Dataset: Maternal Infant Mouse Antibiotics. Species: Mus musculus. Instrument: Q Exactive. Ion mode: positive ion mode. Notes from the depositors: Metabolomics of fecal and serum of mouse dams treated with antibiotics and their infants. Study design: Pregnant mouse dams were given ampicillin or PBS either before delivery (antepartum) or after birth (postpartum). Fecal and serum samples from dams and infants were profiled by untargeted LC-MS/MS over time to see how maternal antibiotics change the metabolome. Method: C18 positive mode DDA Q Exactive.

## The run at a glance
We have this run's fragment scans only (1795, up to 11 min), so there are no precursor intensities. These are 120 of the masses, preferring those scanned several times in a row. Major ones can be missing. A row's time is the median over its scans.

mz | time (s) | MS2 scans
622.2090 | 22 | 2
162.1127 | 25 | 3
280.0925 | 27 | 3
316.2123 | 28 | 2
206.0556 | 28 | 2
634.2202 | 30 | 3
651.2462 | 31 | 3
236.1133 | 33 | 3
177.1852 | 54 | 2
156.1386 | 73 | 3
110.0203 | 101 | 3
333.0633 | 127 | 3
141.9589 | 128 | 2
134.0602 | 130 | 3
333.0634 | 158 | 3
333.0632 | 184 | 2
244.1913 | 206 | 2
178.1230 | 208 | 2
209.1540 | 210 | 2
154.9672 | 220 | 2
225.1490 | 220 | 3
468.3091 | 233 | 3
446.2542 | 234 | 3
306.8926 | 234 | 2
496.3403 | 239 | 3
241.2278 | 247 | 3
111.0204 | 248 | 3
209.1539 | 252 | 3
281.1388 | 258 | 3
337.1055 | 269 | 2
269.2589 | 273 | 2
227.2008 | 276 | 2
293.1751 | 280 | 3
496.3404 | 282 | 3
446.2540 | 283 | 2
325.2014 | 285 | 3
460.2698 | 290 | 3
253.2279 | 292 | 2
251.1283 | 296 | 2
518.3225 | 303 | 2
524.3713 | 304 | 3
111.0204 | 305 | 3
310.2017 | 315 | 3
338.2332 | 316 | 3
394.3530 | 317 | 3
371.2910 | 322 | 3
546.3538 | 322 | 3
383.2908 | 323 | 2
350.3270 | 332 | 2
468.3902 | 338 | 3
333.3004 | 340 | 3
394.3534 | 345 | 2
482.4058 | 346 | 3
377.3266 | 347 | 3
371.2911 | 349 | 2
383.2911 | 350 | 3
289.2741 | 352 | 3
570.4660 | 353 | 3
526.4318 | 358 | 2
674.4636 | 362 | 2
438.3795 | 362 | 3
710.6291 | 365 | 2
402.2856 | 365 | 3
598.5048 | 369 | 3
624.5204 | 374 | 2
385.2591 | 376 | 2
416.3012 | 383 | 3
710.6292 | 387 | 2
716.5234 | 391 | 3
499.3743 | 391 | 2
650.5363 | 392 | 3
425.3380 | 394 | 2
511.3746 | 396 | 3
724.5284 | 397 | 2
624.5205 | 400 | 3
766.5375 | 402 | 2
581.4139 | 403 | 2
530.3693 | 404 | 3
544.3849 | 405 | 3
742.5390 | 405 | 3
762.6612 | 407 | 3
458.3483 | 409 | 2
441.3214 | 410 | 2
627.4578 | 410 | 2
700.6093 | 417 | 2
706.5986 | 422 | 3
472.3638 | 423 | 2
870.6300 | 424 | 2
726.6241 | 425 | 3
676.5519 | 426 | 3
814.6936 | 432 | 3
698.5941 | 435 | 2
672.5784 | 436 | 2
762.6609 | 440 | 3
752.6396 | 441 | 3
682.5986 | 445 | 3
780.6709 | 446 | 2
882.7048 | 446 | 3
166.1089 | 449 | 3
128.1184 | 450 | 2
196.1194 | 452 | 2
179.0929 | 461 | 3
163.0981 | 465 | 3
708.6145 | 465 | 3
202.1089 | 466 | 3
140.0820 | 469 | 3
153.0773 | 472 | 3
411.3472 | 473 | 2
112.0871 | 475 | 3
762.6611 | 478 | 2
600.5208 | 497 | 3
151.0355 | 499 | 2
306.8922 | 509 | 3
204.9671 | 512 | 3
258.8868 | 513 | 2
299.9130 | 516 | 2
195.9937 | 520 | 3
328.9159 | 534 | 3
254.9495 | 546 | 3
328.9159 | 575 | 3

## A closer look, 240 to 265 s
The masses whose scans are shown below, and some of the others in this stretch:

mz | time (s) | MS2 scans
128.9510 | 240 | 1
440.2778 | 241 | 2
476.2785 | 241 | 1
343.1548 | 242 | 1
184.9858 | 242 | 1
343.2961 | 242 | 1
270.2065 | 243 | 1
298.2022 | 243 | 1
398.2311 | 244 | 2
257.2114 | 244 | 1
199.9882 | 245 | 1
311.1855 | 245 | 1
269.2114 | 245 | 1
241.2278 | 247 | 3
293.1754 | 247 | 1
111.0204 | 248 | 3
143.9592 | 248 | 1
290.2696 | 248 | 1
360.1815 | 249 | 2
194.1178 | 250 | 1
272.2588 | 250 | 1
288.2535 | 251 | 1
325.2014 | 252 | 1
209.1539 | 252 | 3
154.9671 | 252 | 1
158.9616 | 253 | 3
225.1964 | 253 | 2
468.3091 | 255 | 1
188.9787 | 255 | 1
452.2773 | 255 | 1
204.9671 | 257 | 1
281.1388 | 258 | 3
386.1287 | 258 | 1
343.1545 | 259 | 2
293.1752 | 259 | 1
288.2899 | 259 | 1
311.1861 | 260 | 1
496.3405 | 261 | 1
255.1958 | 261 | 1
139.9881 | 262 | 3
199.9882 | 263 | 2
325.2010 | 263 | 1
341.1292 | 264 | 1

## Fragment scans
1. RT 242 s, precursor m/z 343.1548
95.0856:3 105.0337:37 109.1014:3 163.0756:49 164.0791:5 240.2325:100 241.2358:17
Composition C20H23O5+; not identified further. This scan alone may not settle the call. Some main peaks are unassigned, so the spectrum may be mixed.

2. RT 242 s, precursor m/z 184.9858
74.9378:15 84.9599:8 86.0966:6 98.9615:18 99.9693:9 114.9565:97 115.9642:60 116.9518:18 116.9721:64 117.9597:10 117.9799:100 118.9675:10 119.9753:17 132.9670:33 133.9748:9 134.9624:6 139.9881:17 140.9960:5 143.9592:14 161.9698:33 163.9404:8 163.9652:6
Reads as inorganic or metal-containing ion.

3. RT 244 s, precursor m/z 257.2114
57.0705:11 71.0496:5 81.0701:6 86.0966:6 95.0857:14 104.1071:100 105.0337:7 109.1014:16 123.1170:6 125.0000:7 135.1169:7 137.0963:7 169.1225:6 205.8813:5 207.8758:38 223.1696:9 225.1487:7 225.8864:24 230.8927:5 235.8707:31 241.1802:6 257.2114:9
Tentative composition C15H29O3+. This spectrum alone may not be enough to confirm it. Some main peaks are unassigned, so the spectrum may be mixed.

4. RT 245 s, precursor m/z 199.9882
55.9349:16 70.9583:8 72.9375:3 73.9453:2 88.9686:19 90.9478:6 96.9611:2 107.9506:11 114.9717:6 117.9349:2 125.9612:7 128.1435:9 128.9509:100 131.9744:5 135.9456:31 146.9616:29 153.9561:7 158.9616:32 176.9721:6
Reads as inorganic or metal-containing ion.

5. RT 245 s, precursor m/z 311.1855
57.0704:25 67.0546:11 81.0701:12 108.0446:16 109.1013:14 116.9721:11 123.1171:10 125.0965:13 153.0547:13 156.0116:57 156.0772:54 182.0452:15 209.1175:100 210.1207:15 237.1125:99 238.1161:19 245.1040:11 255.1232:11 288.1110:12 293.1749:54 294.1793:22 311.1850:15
Neutral losses: H2O to 293.1749, C4H8 to 255.1232. Tentative composition C17H27O5+.

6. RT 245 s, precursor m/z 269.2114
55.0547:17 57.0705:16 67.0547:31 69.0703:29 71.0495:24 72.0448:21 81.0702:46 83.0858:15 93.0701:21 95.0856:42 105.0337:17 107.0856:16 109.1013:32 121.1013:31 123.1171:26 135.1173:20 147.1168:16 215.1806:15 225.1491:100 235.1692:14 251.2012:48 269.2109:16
Assigned product ions: 251.2012 C16H27O2+, 225.1491 C13H21O3+, 95.0856 C7H11+, 81.0702 C6H9+. Composition C16H29O3+; not identified further.

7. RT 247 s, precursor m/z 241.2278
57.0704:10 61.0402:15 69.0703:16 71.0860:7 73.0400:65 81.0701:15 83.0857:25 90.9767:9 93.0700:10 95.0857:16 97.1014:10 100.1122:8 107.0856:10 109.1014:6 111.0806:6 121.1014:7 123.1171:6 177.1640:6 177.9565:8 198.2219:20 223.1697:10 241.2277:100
Neutral losses: HNCO to 198.2219. Assigned ions: 198.2219 C13H28N+, 95.0857 C7H11+, 83.0857 C6H11+, 81.0701 C6H9+, 73.0400 C2H5N2O+, 69.0703 C5H9+. Likely formula C14H28N2O ([M+H]+, ion C14H29N2O+).

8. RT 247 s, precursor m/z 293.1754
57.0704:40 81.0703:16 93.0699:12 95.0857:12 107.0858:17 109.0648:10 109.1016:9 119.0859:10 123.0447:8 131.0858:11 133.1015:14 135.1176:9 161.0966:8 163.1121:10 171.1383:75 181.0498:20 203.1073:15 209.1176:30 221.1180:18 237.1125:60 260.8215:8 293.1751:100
Neutral losses: C4H8 to 237.1125. Assigned ions: 237.1125 C13H17O4+, 171.1383 C10H19O2+. Likely formula C17H24O4 ([M+H]+, ion C17H25O4+).

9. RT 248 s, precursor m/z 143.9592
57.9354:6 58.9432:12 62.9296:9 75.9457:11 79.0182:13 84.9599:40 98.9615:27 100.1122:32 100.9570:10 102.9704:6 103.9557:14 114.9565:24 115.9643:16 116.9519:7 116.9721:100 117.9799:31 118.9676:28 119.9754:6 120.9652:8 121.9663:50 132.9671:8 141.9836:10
Reads as inorganic or metal-containing ion.

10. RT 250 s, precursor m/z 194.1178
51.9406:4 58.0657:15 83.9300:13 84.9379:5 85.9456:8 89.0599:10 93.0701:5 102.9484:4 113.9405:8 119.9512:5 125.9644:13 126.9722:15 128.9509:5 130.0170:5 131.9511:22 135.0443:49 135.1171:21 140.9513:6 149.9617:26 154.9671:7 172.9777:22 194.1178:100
Neutral losses: C3H9N to 135.0443. Tentative composition C11H16NO2+. This scan alone may not settle the call.

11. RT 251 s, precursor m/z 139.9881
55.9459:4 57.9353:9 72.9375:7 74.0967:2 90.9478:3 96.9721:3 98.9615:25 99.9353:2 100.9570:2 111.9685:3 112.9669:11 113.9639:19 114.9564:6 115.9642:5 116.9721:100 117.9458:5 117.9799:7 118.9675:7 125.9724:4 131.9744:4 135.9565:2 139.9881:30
Reads as inorganic or metal-containing ion.

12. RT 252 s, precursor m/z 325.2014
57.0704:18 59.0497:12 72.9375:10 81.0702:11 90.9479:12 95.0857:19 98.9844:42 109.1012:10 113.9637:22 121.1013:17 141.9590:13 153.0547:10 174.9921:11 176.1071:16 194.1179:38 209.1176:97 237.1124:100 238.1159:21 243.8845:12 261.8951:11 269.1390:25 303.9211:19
Neutral losses: C4H8 to 269.1390. Composition C18H29O5+; not identified further. This scan alone may not settle the call.

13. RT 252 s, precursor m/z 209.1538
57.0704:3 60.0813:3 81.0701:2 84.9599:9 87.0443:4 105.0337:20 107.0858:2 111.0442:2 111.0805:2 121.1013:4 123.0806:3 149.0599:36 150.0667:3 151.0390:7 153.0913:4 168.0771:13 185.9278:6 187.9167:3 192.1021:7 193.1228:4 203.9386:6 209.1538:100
Tentative composition C13H21O2+. This scan alone may not settle the call.

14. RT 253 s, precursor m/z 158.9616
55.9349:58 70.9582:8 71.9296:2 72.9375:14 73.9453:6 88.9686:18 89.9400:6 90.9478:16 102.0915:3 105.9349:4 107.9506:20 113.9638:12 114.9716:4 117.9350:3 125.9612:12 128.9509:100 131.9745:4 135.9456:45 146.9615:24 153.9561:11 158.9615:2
Reads as salt cluster ion.

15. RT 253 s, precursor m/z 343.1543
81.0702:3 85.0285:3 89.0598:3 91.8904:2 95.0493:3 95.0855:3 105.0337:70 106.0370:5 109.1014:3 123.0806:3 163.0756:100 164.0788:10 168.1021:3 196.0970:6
Fragments: 163.0756 C10H11O2+, 105.0337 C7H5O+. Tentatively Di(propylene glycol) dibenzoate, CC(COCC(C)OC(=O)c1ccccc1)OC(=O)c1ccccc1 (C20H22O5, [M+H]+).
Chance of each structure for C20H22O5 [M+H]+:
- Di(propylene glycol) dibenzoate, CC(COCC(C)OC(=O)c1ccccc1)OC(=O)c1ccccc1 0.60
- 2-(2-benzoyloxypropoxy)propyl benzoate, CC(COC(=O)c1ccccc1)OCC(C)OC(=O)c1ccccc1 0.11
- 3-(3-benzoyloxypropoxy)propyl benzoate, O=C(OCCCOCCCOC(=O)c1ccccc1)c1ccccc1 0.10
- 2-(1-benzoyloxypropan-2-yloxy)propyl benzoate, CC(COC(=O)c1ccccc1)OC(C)COC(=O)c1ccccc1 0.09
- other 0.10

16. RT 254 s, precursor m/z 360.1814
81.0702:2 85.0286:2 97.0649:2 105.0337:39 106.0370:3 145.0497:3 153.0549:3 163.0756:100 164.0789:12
Fragment formulas: 163.0756 C10H11O2+, 105.0337 C7H5O+. Tentatively Di(propylene glycol) dibenzoate, CC(COCC(C)OC(=O)c1ccccc1)OC(=O)c1ccccc1 (C20H22O5, [M+NH4]+). Class: Benzene and substituted derivatives.
Chance of each structure for C20H22O5 [M+NH4]+:
- Di(propylene glycol) dibenzoate, CC(COCC(C)OC(=O)c1ccccc1)OC(=O)c1ccccc1 0.63
- 2-(2-benzoyloxypropoxy)propyl benzoate, CC(COC(=O)c1ccccc1)OCC(C)OC(=O)c1ccccc1 0.14
- 2-(1-benzoyloxypropan-2-yloxy)propyl benzoate, CC(COC(=O)c1ccccc1)OC(C)COC(=O)c1ccccc1 0.06
- 3-(3-benzoyloxypropoxy)propyl benzoate, O=C(OCCCOCCCOC(=O)c1ccccc1)c1ccccc1 0.04
- other 0.13

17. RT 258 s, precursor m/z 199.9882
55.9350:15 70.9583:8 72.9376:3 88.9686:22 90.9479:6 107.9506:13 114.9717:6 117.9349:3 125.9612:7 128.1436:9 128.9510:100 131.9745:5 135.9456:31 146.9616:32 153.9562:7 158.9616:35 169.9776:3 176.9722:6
Reads as inorganic or metal-containing ion.

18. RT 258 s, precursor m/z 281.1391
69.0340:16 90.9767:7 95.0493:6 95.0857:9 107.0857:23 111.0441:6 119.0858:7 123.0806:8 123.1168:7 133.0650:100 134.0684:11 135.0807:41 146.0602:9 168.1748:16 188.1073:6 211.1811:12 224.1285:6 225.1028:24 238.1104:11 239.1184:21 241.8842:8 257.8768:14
Neutral losses: C6H10O4 to 135.0807. Tentative composition C15H21O5+. This scan alone may not settle the call.

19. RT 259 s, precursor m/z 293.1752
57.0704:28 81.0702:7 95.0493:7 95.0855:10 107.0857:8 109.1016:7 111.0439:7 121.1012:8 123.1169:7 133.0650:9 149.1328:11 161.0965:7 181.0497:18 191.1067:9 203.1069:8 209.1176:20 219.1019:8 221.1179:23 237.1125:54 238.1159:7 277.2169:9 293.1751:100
Neutral losses: C4H8 to 237.1125. Assigned ions: 237.1125 C13H17O4+, 221.1179 C13H17O3+, 209.1176 C12H17O3+, 57.0704 C4H9+. Likely formula C17H24O4 ([M+H]+, ion C17H25O4+).

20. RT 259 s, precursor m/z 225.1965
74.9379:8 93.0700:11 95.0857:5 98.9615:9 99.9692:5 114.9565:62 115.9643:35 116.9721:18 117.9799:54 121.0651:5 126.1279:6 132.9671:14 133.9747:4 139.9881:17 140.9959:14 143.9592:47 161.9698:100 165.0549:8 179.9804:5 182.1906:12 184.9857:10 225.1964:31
Neutral losses: HNCO to 182.1906. Composition C13H25N2O+; not identified further. This scan alone may not settle the call. Some main peaks are unassigned, so the spectrum may be mixed.

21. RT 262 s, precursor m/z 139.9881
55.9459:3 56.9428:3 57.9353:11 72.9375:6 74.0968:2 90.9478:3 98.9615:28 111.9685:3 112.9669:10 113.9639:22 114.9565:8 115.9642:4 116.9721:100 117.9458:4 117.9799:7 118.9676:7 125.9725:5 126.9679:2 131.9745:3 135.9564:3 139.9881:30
Reads as inorganic or metal-containing ion.

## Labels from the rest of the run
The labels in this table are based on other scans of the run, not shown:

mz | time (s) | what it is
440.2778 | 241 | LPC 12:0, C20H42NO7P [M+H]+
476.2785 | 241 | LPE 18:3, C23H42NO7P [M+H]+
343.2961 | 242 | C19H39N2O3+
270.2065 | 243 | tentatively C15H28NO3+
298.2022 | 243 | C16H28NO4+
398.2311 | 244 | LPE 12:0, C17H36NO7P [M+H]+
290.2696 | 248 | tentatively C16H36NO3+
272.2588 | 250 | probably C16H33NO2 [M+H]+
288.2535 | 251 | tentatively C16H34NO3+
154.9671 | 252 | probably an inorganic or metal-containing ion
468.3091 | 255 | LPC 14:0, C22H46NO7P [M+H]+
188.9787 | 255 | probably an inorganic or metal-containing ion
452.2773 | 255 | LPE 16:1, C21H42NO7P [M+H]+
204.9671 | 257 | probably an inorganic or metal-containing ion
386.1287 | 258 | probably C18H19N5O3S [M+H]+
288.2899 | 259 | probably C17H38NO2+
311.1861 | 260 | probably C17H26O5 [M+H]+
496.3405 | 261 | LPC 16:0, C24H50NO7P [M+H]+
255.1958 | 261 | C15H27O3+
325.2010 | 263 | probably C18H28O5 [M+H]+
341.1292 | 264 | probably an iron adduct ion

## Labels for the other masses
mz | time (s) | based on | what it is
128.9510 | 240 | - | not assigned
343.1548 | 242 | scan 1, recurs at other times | probably C20H23O5+ (the spectrum may be mixed) (perhaps background, or a peak's tail)
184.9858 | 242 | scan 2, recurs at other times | probably an inorganic or metal-containing ion (perhaps background, or a peak's tail)
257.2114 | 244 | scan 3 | tentatively C15H29O3+ (the spectrum may be mixed)
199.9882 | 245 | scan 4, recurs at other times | probably an inorganic or metal-containing ion (perhaps background, or a peak's tail)
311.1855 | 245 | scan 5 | tentatively C17H27O5+
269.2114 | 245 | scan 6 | C16H29O3+
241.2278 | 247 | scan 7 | probably C14H28N2O [M+H]+
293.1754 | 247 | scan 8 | probably C17H24O4 [M+H]+
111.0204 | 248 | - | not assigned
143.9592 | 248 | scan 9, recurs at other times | probably an inorganic or metal-containing ion (perhaps background, or a peak's tail)
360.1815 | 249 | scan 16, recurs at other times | tentatively Di(propylene glycol) dibenzoate, C20H22O5 [M+NH4]+, usually a lab contaminant (perhaps background, or a peak's tail)
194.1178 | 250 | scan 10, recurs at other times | tentatively C11H16NO2+ (perhaps background, or a peak's tail)
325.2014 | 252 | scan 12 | probably C18H29O5+
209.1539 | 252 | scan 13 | tentatively C13H21O2+
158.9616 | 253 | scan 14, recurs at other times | probably a salt cluster ion (perhaps background, or a peak's tail)
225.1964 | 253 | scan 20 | probably C13H25N2O+ (the spectrum may be mixed)
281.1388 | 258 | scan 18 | tentatively C15H21O5+
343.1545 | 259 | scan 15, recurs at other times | tentatively Di(propylene glycol) dibenzoate, C20H22O5 [M+H]+, usually a lab contaminant (perhaps background, or a peak's tail)
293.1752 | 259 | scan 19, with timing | probably [M+H-H2O]+ of the molecule that gives 311.1861 (C17H26O5)
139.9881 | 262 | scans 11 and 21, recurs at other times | probably an inorganic or metal-containing ion (perhaps background, or a peak's tail)
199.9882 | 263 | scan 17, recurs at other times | probably an inorganic or metal-containing ion (perhaps background, or a peak's tail)

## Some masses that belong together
- At 260 s, 2 masses probably come from one molecule, C17H26O5: 311.1861 [M+H]+ and 293.1752 [M+H-H2O]+.